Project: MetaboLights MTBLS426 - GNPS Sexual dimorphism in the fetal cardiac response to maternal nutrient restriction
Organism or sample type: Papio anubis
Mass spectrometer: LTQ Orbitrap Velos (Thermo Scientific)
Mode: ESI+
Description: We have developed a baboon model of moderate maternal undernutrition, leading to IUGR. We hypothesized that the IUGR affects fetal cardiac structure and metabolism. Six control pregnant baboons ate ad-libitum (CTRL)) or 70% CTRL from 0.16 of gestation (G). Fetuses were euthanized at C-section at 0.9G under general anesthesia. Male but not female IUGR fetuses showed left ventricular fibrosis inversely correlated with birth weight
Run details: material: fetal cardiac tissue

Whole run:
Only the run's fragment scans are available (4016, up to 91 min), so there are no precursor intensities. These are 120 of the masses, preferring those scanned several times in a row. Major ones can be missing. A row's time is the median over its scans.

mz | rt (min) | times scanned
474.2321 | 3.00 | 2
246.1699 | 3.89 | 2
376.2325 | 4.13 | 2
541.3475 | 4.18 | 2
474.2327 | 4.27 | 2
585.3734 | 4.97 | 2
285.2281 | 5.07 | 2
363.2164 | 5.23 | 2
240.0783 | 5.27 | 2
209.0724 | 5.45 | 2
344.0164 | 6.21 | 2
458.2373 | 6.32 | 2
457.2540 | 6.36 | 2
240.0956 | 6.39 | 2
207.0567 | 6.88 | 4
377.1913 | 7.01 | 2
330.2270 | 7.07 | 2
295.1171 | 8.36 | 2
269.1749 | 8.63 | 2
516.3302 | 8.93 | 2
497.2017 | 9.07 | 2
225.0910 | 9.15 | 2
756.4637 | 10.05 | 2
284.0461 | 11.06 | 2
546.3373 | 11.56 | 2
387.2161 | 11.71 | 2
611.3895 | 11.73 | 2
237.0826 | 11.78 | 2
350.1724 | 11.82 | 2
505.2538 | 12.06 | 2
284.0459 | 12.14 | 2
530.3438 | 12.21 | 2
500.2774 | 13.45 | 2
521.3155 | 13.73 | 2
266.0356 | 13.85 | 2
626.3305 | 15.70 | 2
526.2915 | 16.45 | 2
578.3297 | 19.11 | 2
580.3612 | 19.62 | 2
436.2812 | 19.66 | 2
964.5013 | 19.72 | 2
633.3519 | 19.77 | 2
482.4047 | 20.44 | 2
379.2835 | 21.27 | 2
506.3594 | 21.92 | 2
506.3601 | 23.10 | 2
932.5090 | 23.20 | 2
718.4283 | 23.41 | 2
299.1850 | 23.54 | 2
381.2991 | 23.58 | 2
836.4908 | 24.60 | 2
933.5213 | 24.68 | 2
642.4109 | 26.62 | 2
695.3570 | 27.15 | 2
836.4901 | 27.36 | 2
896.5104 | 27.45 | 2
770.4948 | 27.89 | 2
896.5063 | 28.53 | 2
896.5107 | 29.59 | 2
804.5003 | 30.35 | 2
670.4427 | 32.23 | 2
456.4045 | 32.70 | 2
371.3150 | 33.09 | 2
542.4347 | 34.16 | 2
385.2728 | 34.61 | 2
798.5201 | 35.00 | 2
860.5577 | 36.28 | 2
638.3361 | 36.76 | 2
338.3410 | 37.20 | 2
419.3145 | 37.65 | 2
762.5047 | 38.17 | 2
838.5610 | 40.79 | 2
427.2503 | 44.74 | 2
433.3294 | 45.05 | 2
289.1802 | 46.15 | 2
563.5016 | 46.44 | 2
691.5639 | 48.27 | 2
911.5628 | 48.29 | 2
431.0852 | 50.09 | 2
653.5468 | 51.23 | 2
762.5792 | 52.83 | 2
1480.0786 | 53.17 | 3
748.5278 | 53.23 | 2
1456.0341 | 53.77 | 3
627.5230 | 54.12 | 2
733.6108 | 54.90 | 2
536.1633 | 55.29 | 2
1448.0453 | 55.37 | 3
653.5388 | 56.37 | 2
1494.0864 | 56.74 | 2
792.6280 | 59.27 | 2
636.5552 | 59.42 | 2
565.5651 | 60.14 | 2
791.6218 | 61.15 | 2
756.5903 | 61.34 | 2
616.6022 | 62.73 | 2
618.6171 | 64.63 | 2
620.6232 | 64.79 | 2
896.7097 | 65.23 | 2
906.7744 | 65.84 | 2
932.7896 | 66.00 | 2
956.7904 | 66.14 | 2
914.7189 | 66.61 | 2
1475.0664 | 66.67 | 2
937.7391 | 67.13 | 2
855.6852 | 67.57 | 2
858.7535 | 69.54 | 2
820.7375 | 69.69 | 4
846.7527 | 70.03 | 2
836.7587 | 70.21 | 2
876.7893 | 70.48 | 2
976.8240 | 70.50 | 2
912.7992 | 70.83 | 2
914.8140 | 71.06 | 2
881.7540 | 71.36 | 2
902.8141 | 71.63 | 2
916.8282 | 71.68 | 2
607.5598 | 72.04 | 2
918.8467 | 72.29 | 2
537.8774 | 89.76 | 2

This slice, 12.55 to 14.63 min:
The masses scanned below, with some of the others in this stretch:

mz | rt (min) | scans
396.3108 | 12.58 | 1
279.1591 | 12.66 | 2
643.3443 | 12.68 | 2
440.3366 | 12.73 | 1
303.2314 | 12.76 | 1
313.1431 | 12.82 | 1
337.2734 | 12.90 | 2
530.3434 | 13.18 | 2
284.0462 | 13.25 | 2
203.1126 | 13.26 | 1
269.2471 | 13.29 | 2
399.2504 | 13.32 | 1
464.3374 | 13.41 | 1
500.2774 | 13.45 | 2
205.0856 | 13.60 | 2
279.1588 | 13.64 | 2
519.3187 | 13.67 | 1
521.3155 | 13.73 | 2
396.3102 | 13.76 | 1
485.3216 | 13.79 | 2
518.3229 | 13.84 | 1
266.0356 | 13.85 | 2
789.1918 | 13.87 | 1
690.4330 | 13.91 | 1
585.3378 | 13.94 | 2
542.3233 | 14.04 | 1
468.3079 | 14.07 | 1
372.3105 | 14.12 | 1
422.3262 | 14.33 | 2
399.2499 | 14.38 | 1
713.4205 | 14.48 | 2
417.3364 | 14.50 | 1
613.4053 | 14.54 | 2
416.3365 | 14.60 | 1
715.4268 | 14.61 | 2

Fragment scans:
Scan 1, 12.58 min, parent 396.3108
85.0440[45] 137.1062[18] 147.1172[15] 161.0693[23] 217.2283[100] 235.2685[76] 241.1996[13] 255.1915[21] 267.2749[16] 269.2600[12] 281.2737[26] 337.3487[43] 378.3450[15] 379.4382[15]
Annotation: By mass alone: 147.1172 C11H15+. No formula scored well. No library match.

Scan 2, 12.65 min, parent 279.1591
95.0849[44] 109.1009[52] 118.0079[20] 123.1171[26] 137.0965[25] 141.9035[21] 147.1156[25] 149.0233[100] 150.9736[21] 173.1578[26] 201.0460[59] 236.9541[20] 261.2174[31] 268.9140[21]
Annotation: Ion C16H23O4+, likely [M+H]+ of C16H22O4; structure open.

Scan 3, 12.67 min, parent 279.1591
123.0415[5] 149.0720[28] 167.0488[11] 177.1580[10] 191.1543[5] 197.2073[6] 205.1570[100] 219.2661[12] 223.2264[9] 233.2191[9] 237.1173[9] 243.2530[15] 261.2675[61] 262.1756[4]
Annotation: Best ion formula, uncertain: C16H23O4+. This scan alone may not settle the call. Much of the strong signal is not assigned to this ion.

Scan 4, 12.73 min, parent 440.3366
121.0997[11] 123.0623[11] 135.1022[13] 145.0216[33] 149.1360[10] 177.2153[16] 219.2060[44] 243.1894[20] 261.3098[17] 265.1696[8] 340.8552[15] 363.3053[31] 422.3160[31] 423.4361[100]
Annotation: By mass alone: 135.1022 C6H15O3+. No formula scored well. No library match.

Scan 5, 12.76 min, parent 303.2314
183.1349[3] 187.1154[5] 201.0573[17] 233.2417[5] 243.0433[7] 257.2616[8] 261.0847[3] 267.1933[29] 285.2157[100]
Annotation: Best ion formula, uncertain: C20H31O2+. Much of the strong signal is not assigned to this ion.

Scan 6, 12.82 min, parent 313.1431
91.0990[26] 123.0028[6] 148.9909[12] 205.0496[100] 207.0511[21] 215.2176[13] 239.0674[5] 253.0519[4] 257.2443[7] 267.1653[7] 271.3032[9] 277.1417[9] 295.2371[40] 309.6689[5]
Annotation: Best ion formula, uncertain: C19H21O4+. Much of the strong signal is not assigned to this ion.

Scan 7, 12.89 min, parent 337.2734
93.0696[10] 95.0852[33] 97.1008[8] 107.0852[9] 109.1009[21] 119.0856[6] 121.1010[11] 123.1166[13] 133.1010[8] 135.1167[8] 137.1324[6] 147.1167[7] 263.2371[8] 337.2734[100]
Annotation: Probably MG 18:2, C21H38O4, as [M+H-H2O]+.
Peak assignments:
  93.0696 = C7H9+
  95.0852 = C7H11+
  97.1008 = C7H13+
  107.0852 = C8H11+
  109.1009 = C8H13+
  119.0856 = C9H11+
  121.1010 = C9H13+
  123.1166 = C9H15+
  133.1010 = C10H13+
  135.1167 = C10H15+
  137.1324 = C10H17+
  147.1167 = C11H15+
  263.2371 = C18H31O+ loss of C3H6O2
  337.2734 = C21H37O3+ precursor

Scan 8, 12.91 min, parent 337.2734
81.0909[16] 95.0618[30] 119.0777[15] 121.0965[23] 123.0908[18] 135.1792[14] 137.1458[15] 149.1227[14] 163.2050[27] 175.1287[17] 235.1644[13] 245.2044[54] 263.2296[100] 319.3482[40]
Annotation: Best ion formula, uncertain: C21H37O3+. Much of the strong signal is not assigned to this ion.

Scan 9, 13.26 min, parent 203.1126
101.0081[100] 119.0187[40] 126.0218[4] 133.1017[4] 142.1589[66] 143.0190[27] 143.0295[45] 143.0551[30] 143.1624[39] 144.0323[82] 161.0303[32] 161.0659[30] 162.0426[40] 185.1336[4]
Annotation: Neutral losses: C3H6 to 161.0659. No formula scored well. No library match.

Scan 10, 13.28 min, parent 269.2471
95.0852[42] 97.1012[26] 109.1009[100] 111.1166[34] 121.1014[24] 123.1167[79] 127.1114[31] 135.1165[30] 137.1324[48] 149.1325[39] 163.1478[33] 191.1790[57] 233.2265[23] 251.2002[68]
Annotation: Ion C17H33O2+, likely [M+H]+ of C17H32O2; structure open.
Peak assignments:
  95.0852 = C7H11+
  97.1012 = C7H13+
  109.1009 = C8H13+
  111.1166 = C8H15+
  121.1014 = C9H13+
  123.1167 = C9H15+
  127.1114 = C8H15O+
  135.1165 = C10H15+
  137.1324 = C10H17+
  191.1790 = C14H23+
  233.2265 = C17H29+ loss of 2 H2O

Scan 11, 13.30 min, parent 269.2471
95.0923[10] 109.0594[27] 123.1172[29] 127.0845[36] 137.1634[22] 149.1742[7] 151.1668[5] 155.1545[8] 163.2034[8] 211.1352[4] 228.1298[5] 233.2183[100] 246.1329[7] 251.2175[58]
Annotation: Ion formula C17H33O2+; adduct and structure open. This scan alone may not settle the call. Much of the strong signal is not assigned to this ion.

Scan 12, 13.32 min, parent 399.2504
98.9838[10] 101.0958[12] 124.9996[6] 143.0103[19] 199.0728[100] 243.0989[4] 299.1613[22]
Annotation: Putatively Tri(butoxyethyl)phosphate (C18H39O7P, [M+H]+): CCCCOCCOP(=O)(OCCOCCCC)OCCOCCCC No standard was run, so an isomer is possible.
Peak assignments:
  98.9838 = H4O4P+
  101.0958 = C6H13O+ from *CCOCCCC
  124.9996 = C2H6O4P+
  143.0103 = C2H8O5P+
  199.0728 = C6H16O5P+
  243.0989 = C8H20O6P+
  299.1613 = C12H28O6P+ from *OP(=O)(OCCOCCCC)OCCOCCCC

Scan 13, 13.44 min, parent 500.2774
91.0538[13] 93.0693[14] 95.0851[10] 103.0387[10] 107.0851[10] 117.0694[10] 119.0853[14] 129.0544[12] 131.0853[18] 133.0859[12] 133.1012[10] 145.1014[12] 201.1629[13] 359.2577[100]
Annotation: [M+H]+ of LPE 20:5, C25H42NO7P (rule-based lipid annotation). The chain is known only by its carbons and double bonds.
Peak assignments:
  91.0538 = C7H7+
  93.0693 = C7H9+
  95.0851 = C7H11+
  103.0387 = C4H7O3+
  107.0851 = C8H11+
  117.0694 = C9H9+
  119.0853 = C9H11+
  129.0544 = C6H9O3+
  131.0853 = C10H11+
  133.1012 = C10H13+
  145.1014 = C11H13+
  201.1629 = C15H21+
  359.2577 = C23H35O3+

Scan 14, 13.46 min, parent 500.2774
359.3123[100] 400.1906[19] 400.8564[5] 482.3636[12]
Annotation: Ion formula C25H43NO7P+; adduct and structure open. This scan alone may not settle the call.

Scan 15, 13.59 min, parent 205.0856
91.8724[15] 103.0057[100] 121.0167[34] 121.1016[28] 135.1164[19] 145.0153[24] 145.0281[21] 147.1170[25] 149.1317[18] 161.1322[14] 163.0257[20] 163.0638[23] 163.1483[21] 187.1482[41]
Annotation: By mass alone: 121.1016 C9H13+. No formula scored well. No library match.

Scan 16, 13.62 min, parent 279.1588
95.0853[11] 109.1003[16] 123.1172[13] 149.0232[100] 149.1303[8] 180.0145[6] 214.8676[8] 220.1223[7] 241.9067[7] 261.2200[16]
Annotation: Ion C16H23O4+, likely [M+H]+ of C16H22O4; structure open.
Peak assignments:
  95.0853 = C7H11+
  109.1003 = C8H13+
  123.1172 = C9H15+
  149.0232 = C8H5O3+

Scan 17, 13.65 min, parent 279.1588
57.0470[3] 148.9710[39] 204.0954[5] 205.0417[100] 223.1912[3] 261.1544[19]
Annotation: Ion formula C16H23O4+; adduct and structure open. This scan alone may not settle the call. Much of the strong signal is not assigned to this ion.

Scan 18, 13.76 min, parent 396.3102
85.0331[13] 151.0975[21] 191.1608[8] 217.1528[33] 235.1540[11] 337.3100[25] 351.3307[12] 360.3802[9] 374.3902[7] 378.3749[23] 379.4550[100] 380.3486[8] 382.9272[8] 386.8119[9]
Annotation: Best ion formula, uncertain: C23H42NO4+. Much of the strong signal is not assigned to this ion.

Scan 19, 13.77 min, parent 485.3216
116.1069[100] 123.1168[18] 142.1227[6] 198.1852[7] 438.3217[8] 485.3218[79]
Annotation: Best ion formula, uncertain: C25H45N2O7+.
Peak assignments:
  116.1069 = C6H14NO+
  123.1168 = C9H15+
  142.1227 = C8H16NO+
  198.1852 = C12H24NO+
  485.3218 = C25H45N2O7+ precursor

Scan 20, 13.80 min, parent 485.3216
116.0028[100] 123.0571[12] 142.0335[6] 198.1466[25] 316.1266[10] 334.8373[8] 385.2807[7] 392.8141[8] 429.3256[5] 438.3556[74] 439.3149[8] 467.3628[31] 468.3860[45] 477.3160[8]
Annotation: Best ion formula, uncertain: C25H45N2O7+. This scan alone may not settle the call. Much of the strong signal is not assigned to this ion.

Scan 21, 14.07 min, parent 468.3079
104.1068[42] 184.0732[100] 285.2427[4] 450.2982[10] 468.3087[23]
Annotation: lysophosphatidylcholine; LPC 14:0; C22H46NO7P; [M+H]+. Branching and the place of the chain on the backbone are not determined.
Peak assignments:
  104.1068 = C5H14NO+
  184.0732 = C5H15NO4P+
  450.2982 = C22H45NO6P+ loss of H2O
  468.3087 = C22H47NO7P+ precursor

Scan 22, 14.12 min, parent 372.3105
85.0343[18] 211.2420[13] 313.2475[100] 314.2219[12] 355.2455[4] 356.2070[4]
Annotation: Best ion formula, uncertain: C21H42NO4+. This scan alone may not settle the call. Much of the strong signal is not assigned to this ion.

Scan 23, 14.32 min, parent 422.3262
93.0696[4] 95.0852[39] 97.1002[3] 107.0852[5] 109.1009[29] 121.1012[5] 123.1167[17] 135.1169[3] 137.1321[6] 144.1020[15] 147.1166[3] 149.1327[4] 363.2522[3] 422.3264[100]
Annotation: Ion formula C25H44NO4+; adduct and structure open. Class: Fatty Acyls.
Peak assignments:
  93.0696 = C7H9+
  95.0852 = C7H11+
  97.1002 = C7H13+
  107.0852 = C8H11+
  109.1009 = C8H13+
  121.1012 = C9H13+
  123.1167 = C9H15+
  135.1169 = C10H15+
  137.1321 = C10H17+
  144.1020 = C7H14NO2+
  147.1166 = C11H15+
  149.1327 = C11H17+
  363.2522 = C22H35O4+ loss of C3H9N
  422.3264 = C25H44NO4+ precursor

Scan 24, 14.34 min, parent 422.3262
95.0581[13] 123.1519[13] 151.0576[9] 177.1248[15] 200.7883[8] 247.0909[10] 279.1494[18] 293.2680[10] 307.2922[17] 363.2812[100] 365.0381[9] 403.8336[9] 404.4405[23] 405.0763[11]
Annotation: Ion formula C25H44NO4+; adduct and structure open. This scan alone may not settle the call. Much of the strong signal is not assigned to this ion.

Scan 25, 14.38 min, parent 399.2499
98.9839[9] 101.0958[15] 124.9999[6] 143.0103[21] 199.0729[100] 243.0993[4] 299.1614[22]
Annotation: Neutral formula C18H39O7P ([M+H]+); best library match Tri(butoxyethyl)phosphate, SMILES CCCCOCCOP(=O)(OCCOCCCC)OCCOCCCC.
Peak assignments:
  98.9839 = H4O4P+
  101.0958 = C6H13O+ from *CCOCCCC
  124.9999 = C2H6O4P+
  143.0103 = C2H8O5P+
  199.0729 = C6H16O5P+
  243.0993 = C8H20O6P+
  299.1614 = C12H28O6P+ from *OP(=O)(OCCOCCCC)OCCOCCCC

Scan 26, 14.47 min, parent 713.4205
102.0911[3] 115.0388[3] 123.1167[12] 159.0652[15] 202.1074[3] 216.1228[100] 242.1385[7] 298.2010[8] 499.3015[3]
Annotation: Best ion formula, uncertain: C36H61N2O12+.
Peak assignments:
  123.1167 = C9H15+
  159.0652 = C7H11O4+
  216.1228 = C10H18NO4+
  242.1385 = C12H20NO4+
  298.2010 = C16H28NO4+

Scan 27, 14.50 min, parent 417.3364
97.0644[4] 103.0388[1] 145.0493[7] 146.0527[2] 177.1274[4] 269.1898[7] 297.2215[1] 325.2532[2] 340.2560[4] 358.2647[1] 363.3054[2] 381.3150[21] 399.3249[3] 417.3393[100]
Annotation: Neutral losses: H2O to 399.3249, 2 H2O to 381.3150. By mass alone: 103.0388 C4H7O3+. No formula scored well. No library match.

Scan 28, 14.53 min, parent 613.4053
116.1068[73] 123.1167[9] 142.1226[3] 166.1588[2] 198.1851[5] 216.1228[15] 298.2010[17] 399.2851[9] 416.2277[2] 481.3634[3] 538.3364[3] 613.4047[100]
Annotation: Ion C32H57N2O9+, likely [M+H]+ of C32H56N2O9; structure open.
Peak assignments:
  116.1068 = C6H14NO+
  123.1167 = C9H15+
  142.1226 = C8H16NO+
  198.1851 = C12H24NO+
  216.1228 = C10H18NO4+
  298.2010 = C16H28NO4+
  399.2851 = C21H39N2O5+
  538.3364 = C29H48NO8+ loss of C3H9NO
  613.4047 = C32H57N2O9+ precursor

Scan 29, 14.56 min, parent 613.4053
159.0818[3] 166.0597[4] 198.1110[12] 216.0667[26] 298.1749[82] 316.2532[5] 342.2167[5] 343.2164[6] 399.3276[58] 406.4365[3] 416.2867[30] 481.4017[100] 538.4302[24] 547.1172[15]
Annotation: Ion C32H57N2O9+, likely [M+H]+ of C32H56N2O9; structure open. This scan alone may not settle the call.
Peak assignments:
  216.0667 = C12H10NO3+
  399.3276 = C27H43O2+
  481.4017 = C28H53N2O4+

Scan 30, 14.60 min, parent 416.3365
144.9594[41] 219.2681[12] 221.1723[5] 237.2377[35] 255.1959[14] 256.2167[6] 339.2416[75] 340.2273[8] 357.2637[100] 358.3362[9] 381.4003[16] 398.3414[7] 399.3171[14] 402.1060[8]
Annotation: Best ion formula, uncertain: C23H46NO5+. Much of the strong signal is not assigned to this ion.

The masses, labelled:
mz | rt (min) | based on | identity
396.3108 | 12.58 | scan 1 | no label
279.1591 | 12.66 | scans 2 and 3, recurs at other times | probably C16H22O4 [M+H]+ (perhaps background, or a peak's tail)
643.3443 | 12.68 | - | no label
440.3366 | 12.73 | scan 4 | no label
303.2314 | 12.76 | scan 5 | tentatively C20H31O2+ (the spectrum may be mixed)
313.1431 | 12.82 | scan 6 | tentatively C19H21O4+ (the spectrum may be mixed)
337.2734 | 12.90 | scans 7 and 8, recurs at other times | likely MG 18:2, C21H38O4 [M+H-H2O]+ (perhaps background, or a peak's tail)
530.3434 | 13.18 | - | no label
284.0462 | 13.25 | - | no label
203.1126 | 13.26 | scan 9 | no label
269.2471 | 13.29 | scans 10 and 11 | probably C17H32O2 [M+H]+
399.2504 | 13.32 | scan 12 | putatively Tri(butoxyethyl)phosphate, C18H39O7P [M+H]+, usually a lab contaminant
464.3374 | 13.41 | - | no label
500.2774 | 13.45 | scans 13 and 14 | LPE 20:5, C25H42NO7P [M+H]+
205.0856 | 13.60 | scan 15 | no label
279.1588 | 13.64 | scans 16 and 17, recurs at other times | probably C16H22O4 [M+H]+ (perhaps background, or a peak's tail)
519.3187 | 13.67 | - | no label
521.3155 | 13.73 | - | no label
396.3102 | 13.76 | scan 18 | tentatively C23H42NO4+ (the spectrum may be mixed)
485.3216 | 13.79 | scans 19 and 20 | tentatively C25H45N2O7+
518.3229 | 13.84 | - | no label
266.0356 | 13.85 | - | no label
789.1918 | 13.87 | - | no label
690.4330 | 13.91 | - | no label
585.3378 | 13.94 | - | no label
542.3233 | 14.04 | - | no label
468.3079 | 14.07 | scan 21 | LPC 14:0, C22H46NO7P [M+H]+
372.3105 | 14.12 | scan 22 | tentatively C21H42NO4+ (the spectrum may be mixed)
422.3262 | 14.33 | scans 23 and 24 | C25H44NO4+
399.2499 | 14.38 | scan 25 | putatively Tri(butoxyethyl)phosphate, C18H39O7P [M+H]+, usually a lab contaminant
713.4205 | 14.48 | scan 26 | tentatively C36H61N2O12+
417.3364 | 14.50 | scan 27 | no label
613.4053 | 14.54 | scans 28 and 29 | probably C32H56N2O9 [M+H]+
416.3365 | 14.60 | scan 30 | tentatively C23H46NO5+ (the spectrum may be mixed)
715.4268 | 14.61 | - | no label